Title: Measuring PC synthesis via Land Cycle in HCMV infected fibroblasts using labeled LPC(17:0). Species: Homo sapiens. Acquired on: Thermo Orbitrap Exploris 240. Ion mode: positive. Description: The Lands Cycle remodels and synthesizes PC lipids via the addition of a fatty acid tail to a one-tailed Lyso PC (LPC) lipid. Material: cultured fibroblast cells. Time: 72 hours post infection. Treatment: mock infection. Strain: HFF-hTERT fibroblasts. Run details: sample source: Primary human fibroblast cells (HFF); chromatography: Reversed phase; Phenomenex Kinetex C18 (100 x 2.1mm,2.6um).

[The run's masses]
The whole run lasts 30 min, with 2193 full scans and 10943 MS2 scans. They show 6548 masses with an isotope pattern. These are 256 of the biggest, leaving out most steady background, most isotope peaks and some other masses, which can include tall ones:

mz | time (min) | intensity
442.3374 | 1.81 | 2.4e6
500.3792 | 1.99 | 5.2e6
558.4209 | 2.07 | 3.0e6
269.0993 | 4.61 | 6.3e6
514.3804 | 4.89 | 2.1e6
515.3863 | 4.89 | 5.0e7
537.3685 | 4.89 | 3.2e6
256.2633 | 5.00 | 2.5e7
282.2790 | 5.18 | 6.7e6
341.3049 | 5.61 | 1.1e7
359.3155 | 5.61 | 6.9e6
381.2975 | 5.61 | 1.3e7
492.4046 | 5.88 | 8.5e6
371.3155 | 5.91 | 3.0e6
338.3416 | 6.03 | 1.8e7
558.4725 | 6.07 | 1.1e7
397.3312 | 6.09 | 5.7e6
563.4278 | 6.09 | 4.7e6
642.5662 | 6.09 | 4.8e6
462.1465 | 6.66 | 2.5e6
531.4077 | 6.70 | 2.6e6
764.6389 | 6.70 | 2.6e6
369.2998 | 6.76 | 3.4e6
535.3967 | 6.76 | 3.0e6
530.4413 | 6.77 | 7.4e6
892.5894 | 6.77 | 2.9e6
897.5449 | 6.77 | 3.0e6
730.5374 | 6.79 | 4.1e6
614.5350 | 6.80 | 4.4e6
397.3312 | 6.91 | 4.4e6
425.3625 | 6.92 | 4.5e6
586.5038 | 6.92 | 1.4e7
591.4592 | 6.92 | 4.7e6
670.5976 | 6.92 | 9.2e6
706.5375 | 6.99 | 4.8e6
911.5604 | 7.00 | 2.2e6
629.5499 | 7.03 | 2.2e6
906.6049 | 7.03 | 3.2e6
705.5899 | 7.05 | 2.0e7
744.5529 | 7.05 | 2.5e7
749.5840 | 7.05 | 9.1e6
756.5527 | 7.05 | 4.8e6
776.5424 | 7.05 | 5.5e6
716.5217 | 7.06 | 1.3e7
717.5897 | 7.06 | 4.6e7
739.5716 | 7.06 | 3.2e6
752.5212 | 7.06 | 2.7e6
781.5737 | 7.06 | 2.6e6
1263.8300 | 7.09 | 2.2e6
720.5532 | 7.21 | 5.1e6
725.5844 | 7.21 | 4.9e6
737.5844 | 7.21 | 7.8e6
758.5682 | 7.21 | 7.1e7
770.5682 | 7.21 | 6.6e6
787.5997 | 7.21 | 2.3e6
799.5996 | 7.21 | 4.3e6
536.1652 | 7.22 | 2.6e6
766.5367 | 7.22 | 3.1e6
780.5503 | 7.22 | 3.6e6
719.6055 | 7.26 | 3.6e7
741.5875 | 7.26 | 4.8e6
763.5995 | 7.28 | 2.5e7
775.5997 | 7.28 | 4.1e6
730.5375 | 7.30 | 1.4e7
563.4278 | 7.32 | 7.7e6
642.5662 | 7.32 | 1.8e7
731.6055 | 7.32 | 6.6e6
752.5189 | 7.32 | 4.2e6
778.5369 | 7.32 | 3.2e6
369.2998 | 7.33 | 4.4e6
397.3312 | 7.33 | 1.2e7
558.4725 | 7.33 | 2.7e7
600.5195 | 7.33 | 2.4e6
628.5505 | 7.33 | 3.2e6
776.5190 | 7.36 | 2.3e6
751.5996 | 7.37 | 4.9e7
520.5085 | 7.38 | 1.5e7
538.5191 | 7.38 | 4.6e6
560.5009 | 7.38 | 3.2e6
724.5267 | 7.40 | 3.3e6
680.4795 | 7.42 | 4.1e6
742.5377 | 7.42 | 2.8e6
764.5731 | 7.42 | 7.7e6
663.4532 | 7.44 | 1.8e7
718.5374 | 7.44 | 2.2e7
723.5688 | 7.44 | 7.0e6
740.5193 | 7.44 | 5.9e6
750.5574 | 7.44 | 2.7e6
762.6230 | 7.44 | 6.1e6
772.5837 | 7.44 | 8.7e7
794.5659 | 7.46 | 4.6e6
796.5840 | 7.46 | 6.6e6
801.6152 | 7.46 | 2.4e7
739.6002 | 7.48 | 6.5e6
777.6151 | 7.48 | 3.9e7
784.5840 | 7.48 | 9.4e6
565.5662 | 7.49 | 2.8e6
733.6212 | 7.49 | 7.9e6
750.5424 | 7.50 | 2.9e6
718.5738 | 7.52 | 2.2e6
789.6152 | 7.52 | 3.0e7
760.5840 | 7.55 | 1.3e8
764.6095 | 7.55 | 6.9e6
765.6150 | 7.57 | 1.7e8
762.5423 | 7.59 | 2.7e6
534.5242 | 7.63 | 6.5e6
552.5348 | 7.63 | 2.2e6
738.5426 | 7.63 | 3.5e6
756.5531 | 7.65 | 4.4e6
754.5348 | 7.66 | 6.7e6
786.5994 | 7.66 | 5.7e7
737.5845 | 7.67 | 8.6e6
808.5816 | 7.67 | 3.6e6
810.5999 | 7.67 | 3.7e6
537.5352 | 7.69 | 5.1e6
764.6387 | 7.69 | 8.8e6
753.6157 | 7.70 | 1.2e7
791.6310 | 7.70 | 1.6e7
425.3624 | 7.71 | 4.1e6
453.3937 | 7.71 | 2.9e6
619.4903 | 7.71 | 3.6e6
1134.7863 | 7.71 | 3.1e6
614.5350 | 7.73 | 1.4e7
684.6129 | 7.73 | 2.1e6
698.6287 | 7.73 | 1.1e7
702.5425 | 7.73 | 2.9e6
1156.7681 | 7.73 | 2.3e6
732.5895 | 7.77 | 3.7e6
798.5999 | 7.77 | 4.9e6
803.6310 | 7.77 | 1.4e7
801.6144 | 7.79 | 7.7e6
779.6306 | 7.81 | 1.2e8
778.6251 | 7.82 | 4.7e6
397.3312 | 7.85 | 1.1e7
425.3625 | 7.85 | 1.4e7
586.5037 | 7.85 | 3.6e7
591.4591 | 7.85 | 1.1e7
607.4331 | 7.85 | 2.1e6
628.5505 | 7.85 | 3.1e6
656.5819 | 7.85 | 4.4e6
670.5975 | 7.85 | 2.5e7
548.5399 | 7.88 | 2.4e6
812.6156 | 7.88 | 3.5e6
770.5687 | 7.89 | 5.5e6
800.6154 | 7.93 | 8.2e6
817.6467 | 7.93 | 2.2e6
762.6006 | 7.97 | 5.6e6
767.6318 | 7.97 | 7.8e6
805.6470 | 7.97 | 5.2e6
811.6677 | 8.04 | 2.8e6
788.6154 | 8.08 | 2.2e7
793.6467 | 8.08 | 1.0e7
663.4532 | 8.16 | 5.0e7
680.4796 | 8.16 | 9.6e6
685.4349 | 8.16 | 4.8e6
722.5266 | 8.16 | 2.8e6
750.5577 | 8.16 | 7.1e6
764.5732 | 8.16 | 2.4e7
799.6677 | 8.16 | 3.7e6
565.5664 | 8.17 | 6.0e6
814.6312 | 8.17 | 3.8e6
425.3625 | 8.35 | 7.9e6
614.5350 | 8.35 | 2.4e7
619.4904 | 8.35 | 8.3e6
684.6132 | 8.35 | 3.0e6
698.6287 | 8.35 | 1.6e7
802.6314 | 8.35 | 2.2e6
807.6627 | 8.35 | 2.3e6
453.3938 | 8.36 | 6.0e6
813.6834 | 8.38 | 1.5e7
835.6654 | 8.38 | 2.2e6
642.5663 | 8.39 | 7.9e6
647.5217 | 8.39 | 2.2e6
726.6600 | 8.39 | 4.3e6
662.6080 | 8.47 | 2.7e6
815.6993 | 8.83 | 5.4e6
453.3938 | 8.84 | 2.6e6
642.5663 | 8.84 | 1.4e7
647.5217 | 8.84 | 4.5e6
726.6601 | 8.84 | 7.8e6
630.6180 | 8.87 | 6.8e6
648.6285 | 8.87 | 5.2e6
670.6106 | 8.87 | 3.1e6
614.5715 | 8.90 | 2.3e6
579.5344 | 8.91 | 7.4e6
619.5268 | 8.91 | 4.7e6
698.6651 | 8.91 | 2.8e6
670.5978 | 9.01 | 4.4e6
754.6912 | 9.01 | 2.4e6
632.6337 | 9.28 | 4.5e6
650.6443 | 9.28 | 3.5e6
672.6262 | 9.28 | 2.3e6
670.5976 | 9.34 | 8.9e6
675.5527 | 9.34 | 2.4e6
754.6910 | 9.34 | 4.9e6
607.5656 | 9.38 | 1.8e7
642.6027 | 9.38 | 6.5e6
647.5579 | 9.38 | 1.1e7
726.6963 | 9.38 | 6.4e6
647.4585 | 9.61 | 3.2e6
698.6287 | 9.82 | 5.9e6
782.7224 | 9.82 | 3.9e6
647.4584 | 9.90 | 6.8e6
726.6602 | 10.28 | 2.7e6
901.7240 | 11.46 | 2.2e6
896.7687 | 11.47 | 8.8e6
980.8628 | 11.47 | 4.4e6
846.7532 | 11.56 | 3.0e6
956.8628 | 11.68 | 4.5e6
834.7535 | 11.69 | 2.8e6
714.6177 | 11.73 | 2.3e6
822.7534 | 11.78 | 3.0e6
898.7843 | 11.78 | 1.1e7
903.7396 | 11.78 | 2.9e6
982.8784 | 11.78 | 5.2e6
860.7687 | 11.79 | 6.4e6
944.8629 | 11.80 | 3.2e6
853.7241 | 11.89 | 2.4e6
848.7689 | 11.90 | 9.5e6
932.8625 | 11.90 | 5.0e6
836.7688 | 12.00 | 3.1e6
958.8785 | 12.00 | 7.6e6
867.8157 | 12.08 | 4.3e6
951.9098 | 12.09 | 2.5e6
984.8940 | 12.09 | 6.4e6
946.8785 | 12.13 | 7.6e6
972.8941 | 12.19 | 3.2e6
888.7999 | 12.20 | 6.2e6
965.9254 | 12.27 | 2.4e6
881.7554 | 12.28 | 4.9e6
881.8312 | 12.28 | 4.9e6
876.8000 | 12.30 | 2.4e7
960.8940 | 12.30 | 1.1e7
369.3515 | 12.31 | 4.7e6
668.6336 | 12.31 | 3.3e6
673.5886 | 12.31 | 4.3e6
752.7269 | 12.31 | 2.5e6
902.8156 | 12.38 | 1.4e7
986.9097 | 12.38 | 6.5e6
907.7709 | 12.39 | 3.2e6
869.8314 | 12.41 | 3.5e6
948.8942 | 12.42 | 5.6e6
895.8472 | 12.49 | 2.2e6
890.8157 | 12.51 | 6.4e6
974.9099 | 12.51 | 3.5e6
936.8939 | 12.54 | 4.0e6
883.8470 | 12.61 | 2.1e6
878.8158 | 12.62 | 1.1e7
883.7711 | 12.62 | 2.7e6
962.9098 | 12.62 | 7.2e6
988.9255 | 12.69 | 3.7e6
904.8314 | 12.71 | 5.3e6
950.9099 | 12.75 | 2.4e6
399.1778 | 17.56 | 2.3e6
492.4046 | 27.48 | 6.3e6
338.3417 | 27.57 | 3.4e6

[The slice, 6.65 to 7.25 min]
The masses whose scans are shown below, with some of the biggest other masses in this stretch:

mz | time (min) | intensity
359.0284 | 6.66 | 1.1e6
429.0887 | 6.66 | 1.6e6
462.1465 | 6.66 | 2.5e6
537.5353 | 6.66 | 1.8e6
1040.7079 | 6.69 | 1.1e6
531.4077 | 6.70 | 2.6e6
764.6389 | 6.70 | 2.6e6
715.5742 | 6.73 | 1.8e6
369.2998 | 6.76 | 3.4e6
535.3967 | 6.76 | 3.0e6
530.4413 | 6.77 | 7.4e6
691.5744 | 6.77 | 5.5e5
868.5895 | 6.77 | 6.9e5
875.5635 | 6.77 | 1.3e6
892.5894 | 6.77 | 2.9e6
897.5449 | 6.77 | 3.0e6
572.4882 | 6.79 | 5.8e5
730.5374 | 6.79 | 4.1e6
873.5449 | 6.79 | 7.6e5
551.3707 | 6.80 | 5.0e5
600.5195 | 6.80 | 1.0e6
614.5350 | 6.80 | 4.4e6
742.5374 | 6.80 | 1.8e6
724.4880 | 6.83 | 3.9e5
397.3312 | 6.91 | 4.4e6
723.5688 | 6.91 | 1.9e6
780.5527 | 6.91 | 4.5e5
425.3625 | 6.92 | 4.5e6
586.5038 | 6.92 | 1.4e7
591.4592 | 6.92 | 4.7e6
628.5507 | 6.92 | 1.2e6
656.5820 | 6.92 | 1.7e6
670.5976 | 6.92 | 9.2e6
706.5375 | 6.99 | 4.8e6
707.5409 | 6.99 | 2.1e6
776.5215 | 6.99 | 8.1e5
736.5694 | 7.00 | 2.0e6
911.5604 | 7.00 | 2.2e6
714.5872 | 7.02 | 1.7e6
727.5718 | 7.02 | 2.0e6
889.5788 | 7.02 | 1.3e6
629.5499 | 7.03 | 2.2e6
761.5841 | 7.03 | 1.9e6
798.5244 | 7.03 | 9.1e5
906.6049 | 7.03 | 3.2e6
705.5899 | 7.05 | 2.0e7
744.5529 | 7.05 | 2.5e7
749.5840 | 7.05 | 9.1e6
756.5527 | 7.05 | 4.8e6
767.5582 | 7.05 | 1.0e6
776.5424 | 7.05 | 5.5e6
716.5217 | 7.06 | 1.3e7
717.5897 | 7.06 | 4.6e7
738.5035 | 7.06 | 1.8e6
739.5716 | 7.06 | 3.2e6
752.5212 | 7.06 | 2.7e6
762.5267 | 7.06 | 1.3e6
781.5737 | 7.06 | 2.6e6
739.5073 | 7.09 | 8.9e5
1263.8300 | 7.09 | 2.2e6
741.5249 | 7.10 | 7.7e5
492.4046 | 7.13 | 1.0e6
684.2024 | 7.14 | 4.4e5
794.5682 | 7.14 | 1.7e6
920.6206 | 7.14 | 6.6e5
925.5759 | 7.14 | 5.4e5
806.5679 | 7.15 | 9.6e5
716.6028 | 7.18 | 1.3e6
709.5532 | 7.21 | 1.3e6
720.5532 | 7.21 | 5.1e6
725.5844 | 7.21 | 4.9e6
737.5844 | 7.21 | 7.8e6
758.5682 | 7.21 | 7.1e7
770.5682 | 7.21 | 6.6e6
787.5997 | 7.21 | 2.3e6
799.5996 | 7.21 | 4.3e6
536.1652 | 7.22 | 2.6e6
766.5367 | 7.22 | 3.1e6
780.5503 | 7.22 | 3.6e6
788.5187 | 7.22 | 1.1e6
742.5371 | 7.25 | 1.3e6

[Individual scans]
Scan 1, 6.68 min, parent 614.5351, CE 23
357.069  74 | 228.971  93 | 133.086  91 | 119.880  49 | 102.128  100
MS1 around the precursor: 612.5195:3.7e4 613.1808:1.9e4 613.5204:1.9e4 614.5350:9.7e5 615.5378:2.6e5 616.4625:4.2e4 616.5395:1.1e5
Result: Ion formula C36H72NO6+; adduct and structure open. This scan alone may not settle the call.

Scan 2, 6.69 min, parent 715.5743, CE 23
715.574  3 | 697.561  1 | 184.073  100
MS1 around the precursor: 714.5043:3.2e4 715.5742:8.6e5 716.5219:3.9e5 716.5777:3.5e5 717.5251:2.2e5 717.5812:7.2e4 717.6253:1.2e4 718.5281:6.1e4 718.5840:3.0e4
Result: Likely the lipid SM 35:2;O2 (C40H79N2O6P, [M+H]+). Confidence 0.89.
Annotated peaks:
  184.073 C5H15NO4P+
  715.574 C40H80N2O6P+ (precursor)

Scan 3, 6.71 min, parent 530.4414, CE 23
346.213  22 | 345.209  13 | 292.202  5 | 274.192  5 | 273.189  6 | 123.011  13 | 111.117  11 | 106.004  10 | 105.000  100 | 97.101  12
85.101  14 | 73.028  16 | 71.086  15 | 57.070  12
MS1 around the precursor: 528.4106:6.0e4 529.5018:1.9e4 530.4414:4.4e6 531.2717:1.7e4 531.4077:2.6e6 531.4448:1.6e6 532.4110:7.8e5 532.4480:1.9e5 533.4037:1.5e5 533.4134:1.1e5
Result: Ion formula C30H60NO6+; adduct and structure open. This scan alone may not settle the call. Much of the strong signal is not assigned to this ion.

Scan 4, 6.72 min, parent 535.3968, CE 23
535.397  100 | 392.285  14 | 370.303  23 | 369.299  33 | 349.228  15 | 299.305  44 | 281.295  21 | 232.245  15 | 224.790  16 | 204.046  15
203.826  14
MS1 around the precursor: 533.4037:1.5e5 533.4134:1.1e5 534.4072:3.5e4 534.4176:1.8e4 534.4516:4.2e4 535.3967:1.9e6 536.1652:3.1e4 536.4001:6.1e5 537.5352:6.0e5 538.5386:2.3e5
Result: Elutes with scan 3, and together they fit one molecule, C30H56O6, as [M+NH4]+ there and [M+Na]+ here. So this ion is probably C30H56NaO6+.

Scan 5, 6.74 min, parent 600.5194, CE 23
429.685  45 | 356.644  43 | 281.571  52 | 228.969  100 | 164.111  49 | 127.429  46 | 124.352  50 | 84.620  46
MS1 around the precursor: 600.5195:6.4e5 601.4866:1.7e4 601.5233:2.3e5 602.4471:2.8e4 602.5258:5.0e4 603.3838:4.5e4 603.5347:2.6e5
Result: Best ion formula, uncertain: C35H70NO6+. This scan alone may not settle the call. Much of the strong signal is not assigned to this ion.

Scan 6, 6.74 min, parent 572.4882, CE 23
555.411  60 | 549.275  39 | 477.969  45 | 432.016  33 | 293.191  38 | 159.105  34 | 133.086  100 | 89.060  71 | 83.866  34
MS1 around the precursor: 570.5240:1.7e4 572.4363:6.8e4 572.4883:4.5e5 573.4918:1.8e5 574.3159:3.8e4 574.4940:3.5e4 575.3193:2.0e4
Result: Best ion formula, uncertain: C33H66NO6+.

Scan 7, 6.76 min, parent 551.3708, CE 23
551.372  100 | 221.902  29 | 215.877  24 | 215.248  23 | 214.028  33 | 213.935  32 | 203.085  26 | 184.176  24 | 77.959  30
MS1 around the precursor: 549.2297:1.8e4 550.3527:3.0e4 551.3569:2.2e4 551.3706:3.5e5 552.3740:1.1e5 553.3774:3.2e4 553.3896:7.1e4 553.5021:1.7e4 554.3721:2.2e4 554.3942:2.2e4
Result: Comes out with scan 3, and together they fit one molecule, C30H56O6, as [M+NH4]+ there and [M+K]+ here. That would make the ion C30H56KO6+.

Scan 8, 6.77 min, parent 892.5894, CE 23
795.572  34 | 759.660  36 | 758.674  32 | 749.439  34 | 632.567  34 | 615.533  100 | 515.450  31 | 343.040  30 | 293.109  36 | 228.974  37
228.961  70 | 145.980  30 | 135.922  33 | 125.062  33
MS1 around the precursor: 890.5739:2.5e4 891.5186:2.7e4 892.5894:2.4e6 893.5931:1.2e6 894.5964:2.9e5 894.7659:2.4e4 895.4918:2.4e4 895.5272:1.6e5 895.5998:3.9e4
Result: Best ion formula, uncertain: C46H87NO13P+. This ion alone may not settle the call.

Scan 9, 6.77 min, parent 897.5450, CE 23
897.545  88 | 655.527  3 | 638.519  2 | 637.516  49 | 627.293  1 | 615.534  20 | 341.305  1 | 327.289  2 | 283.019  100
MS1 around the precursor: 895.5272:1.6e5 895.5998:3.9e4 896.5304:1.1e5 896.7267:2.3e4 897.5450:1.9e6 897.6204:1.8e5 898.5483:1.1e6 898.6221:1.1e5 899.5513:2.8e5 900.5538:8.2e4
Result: Comes out with scan 8, and together they fit one molecule, C46H83O13P, as [M+NH4]+ there and [M+Na]+ here. The ion is then C46H83NaO13P+.
Annotated peaks:
  283.019 C6H13NaO9P+
  897.545 C46H83NaO13P+ (precursor)

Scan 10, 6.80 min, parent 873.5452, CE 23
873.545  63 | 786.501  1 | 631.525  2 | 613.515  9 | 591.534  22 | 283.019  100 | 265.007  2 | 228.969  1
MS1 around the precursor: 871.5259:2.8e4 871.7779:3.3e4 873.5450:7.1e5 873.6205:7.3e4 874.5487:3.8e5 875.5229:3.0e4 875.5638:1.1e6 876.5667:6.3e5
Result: Ion C44H83NaO13P+, likely [M+Na]+ of C44H83O13P; structure open. Confidence 0.89.
Annotated peaks:
  283.019 C6H13NaO9P+
  613.515 C38H70NaO4+
  873.545 C44H83NaO13P+ (precursor)

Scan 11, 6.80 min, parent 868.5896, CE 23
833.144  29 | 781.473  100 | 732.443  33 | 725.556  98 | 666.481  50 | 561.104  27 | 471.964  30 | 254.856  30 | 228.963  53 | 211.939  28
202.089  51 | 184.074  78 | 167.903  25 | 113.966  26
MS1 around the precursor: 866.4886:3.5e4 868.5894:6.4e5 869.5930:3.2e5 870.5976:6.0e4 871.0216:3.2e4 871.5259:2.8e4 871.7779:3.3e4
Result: Elutes with scan 10, and the two masses fit one molecule, C44H83O13P, as [M+Na]+ there and [M+NH4]+ here. That would make the ion C44H87NO13P+.

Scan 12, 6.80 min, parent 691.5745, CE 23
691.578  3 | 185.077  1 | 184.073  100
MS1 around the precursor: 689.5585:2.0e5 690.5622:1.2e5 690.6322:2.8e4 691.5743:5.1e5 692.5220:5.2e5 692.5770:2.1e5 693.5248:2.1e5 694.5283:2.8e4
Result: Ion C38H80N2O6P+, likely [M+H]+ of C38H79N2O6P; structure open. Confidence 0.94.
Annotated peaks:
  184.073 C5H15NO4P+
  691.578 C38H80N2O6P+ (precursor)

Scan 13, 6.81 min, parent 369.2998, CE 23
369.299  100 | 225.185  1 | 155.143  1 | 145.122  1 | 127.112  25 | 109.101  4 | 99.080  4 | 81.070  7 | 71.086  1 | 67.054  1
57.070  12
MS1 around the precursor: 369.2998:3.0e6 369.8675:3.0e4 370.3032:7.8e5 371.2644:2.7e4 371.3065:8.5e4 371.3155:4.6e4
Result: Best ion formula, uncertain: C22H41O4+.
Annotated peaks:
  57.070 C4H9+
  81.070 C6H9+
  99.080 C6H11O+
  109.101 C8H13+
  127.112 C8H15O+
  155.143 C10H19O+
  225.185 C14H25O2+ loss of C8H16O2
  369.299 C22H41O4+ (precursor)

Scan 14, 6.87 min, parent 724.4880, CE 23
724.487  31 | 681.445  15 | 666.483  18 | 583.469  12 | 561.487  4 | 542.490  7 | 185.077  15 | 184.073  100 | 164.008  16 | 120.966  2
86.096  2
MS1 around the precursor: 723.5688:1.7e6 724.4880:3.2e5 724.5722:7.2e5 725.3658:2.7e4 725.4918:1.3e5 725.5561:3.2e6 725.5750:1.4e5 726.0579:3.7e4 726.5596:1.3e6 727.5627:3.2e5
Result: Ion formula C38H72NNaO8P+; adduct and structure open. Confidence 0.96.
Annotated peaks:
  164.008 C2H8NNaO4P+
  542.490 C34H65NNaO2+ loss of C4H7O6P
  583.469 C36H64NaO4+ loss of C2H8NO4P
  666.483 C36H70NNaO6P+ loss of C2H2O2
  681.445 C36H67NaO8P+ loss of C2H5N
  724.487 C38H72NNaO8P+ (precursor)

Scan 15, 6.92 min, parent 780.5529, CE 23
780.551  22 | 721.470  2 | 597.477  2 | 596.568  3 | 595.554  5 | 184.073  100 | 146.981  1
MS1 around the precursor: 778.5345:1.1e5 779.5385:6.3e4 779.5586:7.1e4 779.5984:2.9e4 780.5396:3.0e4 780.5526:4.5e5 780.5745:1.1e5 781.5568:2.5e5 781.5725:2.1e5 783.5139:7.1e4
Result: Fragments are those of a phosphatidylcholine. Mass fits PC 36:5, C44H78NO8P, as [M+H]+.
Annotated peaks:
  184.073 C5H15NO4P+
  780.551 C44H79NO8P+ (precursor)

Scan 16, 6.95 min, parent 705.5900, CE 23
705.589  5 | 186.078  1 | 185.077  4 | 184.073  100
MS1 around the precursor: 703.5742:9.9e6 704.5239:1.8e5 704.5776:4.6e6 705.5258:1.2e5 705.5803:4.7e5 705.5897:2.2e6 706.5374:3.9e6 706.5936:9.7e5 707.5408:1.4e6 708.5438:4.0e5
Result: [M+H]+ of SM 34:0;O2, C39H81N2O6P. Confidence 0.96.
Annotated peaks:
  184.073 C5H15NO4P+
  705.589 C39H82N2O6P+ (precursor)

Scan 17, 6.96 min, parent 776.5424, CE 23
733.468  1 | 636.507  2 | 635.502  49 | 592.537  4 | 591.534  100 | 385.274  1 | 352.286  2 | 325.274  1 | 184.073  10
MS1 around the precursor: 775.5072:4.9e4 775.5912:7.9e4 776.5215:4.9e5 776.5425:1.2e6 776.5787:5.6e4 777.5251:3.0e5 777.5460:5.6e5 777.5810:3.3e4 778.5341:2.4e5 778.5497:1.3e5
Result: Lipid: PS 35:1 (C41H78NO10P, [M+H]+).
Annotated peaks:
  591.534 C38H71O4+ loss of C3H8NO6P
  635.502 C35H72O7P+ loss of C6H7NO3

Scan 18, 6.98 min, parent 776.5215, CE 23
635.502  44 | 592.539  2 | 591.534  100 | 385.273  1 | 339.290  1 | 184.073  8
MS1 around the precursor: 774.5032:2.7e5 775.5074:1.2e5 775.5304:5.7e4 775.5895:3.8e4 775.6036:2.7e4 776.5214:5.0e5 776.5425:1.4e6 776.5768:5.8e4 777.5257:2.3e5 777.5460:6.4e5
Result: Ion formula C44H75NO8P+; adduct and structure open. Confidence 0.97.
Annotated peaks:
  184.073 C5H15NO4P+
  591.534 C38H71O4+ loss of C6H4NO4P

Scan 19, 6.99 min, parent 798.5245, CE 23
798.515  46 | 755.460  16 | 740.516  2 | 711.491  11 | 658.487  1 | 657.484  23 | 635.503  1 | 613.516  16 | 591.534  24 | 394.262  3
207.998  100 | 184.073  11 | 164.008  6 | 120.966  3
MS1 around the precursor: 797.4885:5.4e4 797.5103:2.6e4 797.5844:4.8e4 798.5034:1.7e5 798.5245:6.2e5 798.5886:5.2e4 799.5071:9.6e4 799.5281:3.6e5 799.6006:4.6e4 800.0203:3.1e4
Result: Comes out with scan 17, and together they fit one molecule, C41H78NO10P, as [M+H]+ there and [M+Na]+ here. That would make the ion C41H78NNaO10P+.
Annotated peaks:
  164.008 C2H8NNaO4P+
  207.998 C3H8NNaO6P+
  613.516 C38H70NaO4+ loss of C3H8NO6P

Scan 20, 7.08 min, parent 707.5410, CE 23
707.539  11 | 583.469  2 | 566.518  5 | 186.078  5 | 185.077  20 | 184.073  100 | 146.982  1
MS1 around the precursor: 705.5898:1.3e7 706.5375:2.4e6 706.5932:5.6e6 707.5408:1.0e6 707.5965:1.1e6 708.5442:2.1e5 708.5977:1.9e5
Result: Likely the lipid PC 30:0 (C38H76NO8P, [M+H]+). The selected precursor is its M+1 isotope peak. Confidence 0.90. The spectrum may be mixed.

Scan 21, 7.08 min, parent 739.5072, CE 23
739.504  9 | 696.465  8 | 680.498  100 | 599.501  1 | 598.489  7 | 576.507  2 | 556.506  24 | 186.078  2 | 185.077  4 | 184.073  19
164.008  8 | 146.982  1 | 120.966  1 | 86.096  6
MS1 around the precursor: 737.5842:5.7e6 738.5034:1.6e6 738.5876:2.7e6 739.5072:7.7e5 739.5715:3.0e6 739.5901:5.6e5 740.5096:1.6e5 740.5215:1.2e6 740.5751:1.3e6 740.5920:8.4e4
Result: Best ion formula, uncertain: C39H74NNaO8P+. The selected precursor is its M+1 isotope peak. Confidence 0.76. The spectrum may be mixed.

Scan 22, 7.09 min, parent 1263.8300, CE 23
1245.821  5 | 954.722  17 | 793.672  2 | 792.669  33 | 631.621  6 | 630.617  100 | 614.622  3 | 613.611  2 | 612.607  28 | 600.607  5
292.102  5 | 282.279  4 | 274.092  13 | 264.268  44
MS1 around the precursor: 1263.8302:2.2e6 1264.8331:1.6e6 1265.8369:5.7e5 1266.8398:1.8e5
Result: Ion formula C65H119N2O21+; adduct and structure open. Much of the strong signal is not assigned to this ion.

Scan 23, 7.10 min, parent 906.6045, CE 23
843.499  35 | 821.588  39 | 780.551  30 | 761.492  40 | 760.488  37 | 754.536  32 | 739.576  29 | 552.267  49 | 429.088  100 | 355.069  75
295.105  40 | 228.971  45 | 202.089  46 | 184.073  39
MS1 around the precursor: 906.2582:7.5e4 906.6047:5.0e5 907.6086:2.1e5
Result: Ion formula C47H89NO13P+; adduct and structure open. This ion alone may not settle the call.

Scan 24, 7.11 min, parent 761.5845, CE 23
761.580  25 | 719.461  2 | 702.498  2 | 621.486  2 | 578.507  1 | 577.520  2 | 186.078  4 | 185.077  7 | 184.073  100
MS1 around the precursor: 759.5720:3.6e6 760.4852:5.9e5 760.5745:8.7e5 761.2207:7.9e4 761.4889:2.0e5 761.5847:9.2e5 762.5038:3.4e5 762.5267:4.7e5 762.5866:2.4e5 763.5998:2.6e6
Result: Likely the lipid PC 34:1 (C42H82NO8P, [M+H]+). The selected precursor is its M+1 isotope peak. Confidence 0.85.

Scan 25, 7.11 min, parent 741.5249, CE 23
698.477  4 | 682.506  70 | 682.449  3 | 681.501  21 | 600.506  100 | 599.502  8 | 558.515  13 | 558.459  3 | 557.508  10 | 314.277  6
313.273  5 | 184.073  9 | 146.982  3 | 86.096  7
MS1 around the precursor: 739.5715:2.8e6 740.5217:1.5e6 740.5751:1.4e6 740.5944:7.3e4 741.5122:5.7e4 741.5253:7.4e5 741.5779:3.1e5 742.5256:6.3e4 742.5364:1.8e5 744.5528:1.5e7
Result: Ion formula C41H75NO8P+; adduct and structure open. The selected precursor is its M+1 isotope peak.

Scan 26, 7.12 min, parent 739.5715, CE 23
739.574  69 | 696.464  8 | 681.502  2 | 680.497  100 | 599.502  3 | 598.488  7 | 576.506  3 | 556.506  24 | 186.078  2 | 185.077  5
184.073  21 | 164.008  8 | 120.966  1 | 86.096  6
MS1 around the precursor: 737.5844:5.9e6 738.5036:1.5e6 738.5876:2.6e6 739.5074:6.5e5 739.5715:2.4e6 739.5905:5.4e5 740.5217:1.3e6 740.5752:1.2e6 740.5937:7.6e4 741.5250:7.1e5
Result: Ion C40H81N2NaO6P+, likely [M+Na]+ of C40H81N2O6P; structure open. Confidence 0.85.
Annotated peaks:
  86.096 C5H12N+
  164.008 C2H8NNaO4P+
  556.506 C35H67NNaO2+ loss of C5H14NO4P
  680.497 C37H72NNaO6P+ loss of C3H9N
  739.574 C40H81N2NaO6P+ (precursor)

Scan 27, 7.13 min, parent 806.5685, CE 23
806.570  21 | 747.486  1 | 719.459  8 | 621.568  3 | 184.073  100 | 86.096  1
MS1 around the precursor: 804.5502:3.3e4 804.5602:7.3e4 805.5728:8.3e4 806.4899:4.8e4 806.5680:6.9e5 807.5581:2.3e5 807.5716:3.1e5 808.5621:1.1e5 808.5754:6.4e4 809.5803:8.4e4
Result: Level 3: PC 38:6 | C46H80NO8P | [M+H]+.
Annotated peaks:
  184.073 C5H15NO4P+
  806.570 C46H81NO8P+ (precursor)

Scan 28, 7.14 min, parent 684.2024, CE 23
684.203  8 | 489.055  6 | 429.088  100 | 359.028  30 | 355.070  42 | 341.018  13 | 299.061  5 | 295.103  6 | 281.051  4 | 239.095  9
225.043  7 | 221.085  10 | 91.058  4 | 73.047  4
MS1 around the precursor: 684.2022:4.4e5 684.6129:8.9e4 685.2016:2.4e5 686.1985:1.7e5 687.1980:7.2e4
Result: Likely siloxane background ion. Confidence 0.95.

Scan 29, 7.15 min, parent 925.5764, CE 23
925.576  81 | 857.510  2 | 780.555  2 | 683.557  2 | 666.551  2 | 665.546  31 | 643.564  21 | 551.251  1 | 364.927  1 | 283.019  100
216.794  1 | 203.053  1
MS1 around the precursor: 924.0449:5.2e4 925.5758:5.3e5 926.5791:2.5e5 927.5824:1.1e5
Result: Ion C48H87NaO13P+, likely [M+Na]+ of C48H87O13P; structure open. Confidence 0.86.
Annotated peaks:
  283.019 C6H13NaO9P+
  925.576 C48H87NaO13P+ (precursor)

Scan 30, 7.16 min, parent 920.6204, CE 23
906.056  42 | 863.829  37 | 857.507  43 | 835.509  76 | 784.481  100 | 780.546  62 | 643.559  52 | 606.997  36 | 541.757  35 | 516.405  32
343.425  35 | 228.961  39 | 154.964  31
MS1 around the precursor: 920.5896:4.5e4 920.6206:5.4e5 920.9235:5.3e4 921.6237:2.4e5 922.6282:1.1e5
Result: Elutes with scan 29, and together they fit one molecule, C48H87O13P, as [M+Na]+ there and [M+NH4]+ here. The ion is then C48H91NO13P+.

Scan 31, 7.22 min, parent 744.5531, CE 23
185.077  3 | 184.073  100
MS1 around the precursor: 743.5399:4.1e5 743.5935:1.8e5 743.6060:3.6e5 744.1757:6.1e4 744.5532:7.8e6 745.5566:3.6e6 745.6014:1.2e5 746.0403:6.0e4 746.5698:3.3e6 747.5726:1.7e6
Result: Best ion formula, uncertain: C41H79NO8P+.
Annotated peaks:
  184.073 C5H15NO4P+

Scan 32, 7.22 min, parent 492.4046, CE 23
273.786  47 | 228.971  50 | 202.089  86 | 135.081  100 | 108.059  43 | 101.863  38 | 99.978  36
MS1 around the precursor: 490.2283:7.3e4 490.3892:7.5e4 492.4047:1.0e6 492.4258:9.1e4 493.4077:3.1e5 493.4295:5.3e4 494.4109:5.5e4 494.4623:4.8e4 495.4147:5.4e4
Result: Best ion formula, uncertain: C30H54NO4+. Much of the strong signal is not assigned to this ion.

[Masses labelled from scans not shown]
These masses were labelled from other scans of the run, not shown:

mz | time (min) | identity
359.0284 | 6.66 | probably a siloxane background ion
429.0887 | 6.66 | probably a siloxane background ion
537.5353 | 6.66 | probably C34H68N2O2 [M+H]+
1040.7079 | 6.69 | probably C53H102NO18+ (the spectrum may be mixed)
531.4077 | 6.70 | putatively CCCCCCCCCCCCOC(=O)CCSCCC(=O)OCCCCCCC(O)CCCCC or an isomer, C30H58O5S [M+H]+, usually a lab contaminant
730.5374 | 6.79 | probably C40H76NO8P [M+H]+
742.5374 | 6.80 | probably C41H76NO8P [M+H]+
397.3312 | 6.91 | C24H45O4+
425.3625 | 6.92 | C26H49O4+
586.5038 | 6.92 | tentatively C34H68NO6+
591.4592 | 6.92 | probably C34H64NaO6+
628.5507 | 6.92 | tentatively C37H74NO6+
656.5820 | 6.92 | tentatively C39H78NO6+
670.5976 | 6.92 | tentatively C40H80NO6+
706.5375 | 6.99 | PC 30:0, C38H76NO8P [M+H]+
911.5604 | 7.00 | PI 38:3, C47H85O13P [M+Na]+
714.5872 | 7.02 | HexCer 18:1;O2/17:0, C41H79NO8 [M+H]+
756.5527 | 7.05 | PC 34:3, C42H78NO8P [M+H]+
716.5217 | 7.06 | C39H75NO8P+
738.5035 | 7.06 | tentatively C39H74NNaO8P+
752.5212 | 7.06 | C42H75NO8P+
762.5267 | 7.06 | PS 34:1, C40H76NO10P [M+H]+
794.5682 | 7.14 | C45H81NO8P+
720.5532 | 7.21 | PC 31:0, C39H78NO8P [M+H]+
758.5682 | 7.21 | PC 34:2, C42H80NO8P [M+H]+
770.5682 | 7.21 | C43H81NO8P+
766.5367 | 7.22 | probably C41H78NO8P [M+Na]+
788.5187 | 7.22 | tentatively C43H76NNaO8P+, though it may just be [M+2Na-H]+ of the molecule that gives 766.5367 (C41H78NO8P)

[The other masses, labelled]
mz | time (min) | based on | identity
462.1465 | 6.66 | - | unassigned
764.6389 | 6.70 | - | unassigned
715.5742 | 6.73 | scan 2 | likely SM 35:2;O2, C40H79N2O6P [M+H]+
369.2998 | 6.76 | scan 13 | tentatively C22H41O4+
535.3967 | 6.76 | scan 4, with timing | probably [M+Na]+ of the molecule that gives 530.4413 (C30H56O6)
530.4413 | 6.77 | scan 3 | probably C30H60NO6+ (the spectrum may be mixed), which with 535.3967 and 551.3707 fits [M+NH4]+ of C30H56O6
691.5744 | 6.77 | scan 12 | probably C38H79N2O6P [M+H]+
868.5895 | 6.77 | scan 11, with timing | probably [M+NH4]+ of the molecule that gives 873.5449 (C44H83O13P)
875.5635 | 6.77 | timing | probably [M+H]+ of the molecule that gives 897.5449 (C46H83O13P)
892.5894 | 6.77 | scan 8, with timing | probably [M+NH4]+ of the molecule that gives 897.5449 (C46H83O13P)
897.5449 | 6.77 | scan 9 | probably C46H83O13P [M+Na]+
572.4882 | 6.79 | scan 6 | tentatively C33H66NO6+
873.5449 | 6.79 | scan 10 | probably C44H83O13P [M+Na]+
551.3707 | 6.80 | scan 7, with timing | probably [M+K]+ of the molecule that gives 530.4413 (C30H56O6)
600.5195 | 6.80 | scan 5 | tentatively C35H70NO6+ (the spectrum may be mixed)
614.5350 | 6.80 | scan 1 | probably C36H72NO6+
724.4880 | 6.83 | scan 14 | C38H72NNaO8P+
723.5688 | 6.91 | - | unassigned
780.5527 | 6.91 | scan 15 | PC 36:5, C44H78NO8P [M+H]+
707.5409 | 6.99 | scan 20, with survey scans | probably an isotope peak of 706.5375
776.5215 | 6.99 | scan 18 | C44H75NO8P+
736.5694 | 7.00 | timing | probably [M+Na]+ of the molecule that gives 714.5872 (HexCer 18:1;O2/17:0)
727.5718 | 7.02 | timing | probably [M+Na]+ of the molecule that gives 705.5899 (SM 34:0;O2)
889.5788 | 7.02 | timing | probably [M+H]+ of the molecule that gives 911.5604 (PI 38:3)
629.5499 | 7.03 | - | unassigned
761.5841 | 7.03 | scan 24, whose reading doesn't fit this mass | unassigned
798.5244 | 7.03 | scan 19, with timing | probably [M+Na]+ of the molecule that gives 776.5424 (PS 35:1)
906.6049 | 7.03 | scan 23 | probably C47H89NO13P+
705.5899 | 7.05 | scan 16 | SM 34:0;O2, C39H81N2O6P [M+H]+
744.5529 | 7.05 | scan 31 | tentatively C41H79NO8P+
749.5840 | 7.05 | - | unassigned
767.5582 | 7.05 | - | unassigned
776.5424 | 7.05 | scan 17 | PS 35:1, C41H78NO10P [M+H]+
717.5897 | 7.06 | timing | probably [M+H]+ of the molecule that gives 739.5716 (C40H81N2O6P)
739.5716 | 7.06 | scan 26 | probably C40H81N2O6P [M+Na]+
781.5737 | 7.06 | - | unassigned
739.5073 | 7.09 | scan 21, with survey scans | probably an isotope peak of 738.5035
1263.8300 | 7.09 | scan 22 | probably C65H119N2O21+ (the spectrum may be mixed)
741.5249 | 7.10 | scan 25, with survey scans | probably an isotope peak of 740.5217
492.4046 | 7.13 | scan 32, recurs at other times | tentatively C30H54NO4+ (the spectrum may be mixed) (perhaps background, or a peak's tail)
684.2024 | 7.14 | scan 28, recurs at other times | probably a siloxane background ion (perhaps background, or a peak's tail)
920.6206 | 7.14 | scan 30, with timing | probably [M+NH4]+ of the molecule that gives 925.5759 (C48H87O13P)
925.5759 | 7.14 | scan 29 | probably C48H87O13P [M+Na]+
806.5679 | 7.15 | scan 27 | PC 38:6, C46H80NO8P [M+H]+
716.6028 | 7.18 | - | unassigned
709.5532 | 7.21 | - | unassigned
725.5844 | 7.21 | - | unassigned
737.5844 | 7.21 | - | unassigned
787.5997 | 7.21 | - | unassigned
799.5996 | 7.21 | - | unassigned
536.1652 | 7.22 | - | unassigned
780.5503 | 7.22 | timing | probably [M+Na]+ of the molecule that gives 758.5682 (PC 34:2)
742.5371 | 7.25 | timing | probably [M+Na]+ of the molecule that gives 720.5532 (PC 31:0)

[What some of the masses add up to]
- At 6.77 min, 3 masses probably come from one molecule, C46H83O13P: 897.5449 [M+Na]+, 875.5635 [M+H]+ and 892.5894 [M+NH4]+.
- At 6.77 min, 3 masses probably come from one molecule, C30H56O6: 530.4413 [M+NH4]+, 535.3967 [M+Na]+ and 551.3707 [M+K]+.
- At 6.79 min, 2 masses probably come from one molecule, C44H83O13P: 873.5449 [M+Na]+ and 868.5895 [M+NH4]+.
- At 7.00 min, 2 masses probably come from one molecule, PI 38:3 (C47H85O13P): 911.5604 [M+Na]+ and 889.5788 [M+H]+.
- At 7.02 min, 2 masses probably come from one molecule, HexCer 18:1;O2/17:0 (C41H79NO8): 714.5872 [M+H]+ and 736.5694 [M+Na]+.
- At 7.05 min, 2 masses probably come from one molecule, SM 34:0;O2 (C39H81N2O6P): 705.5899 [M+H]+ and 727.5718 [M+Na]+.
- At 7.05 min, 2 masses probably come from one molecule, PS 35:1 (C41H78NO10P): 776.5424 [M+H]+ and 798.5244 [M+Na]+.
- At 7.06 min, 2 masses probably come from one molecule, C40H81N2O6P: 739.5716 [M+Na]+ and 717.5897 [M+H]+.
- At 7.14 min, 2 masses probably come from one molecule, C48H87O13P: 925.5759 [M+Na]+ and 920.6206 [M+NH4]+.
- At 7.21 min, 2 masses probably come from one molecule, PC 34:2 (C42H80NO8P): 758.5682 [M+H]+ and 780.5503 [M+Na]+.
- At 7.21 min, 2 masses probably come from one molecule, PC 31:0 (C39H78NO8P): 720.5532 [M+H]+ and 742.5371 [M+Na]+.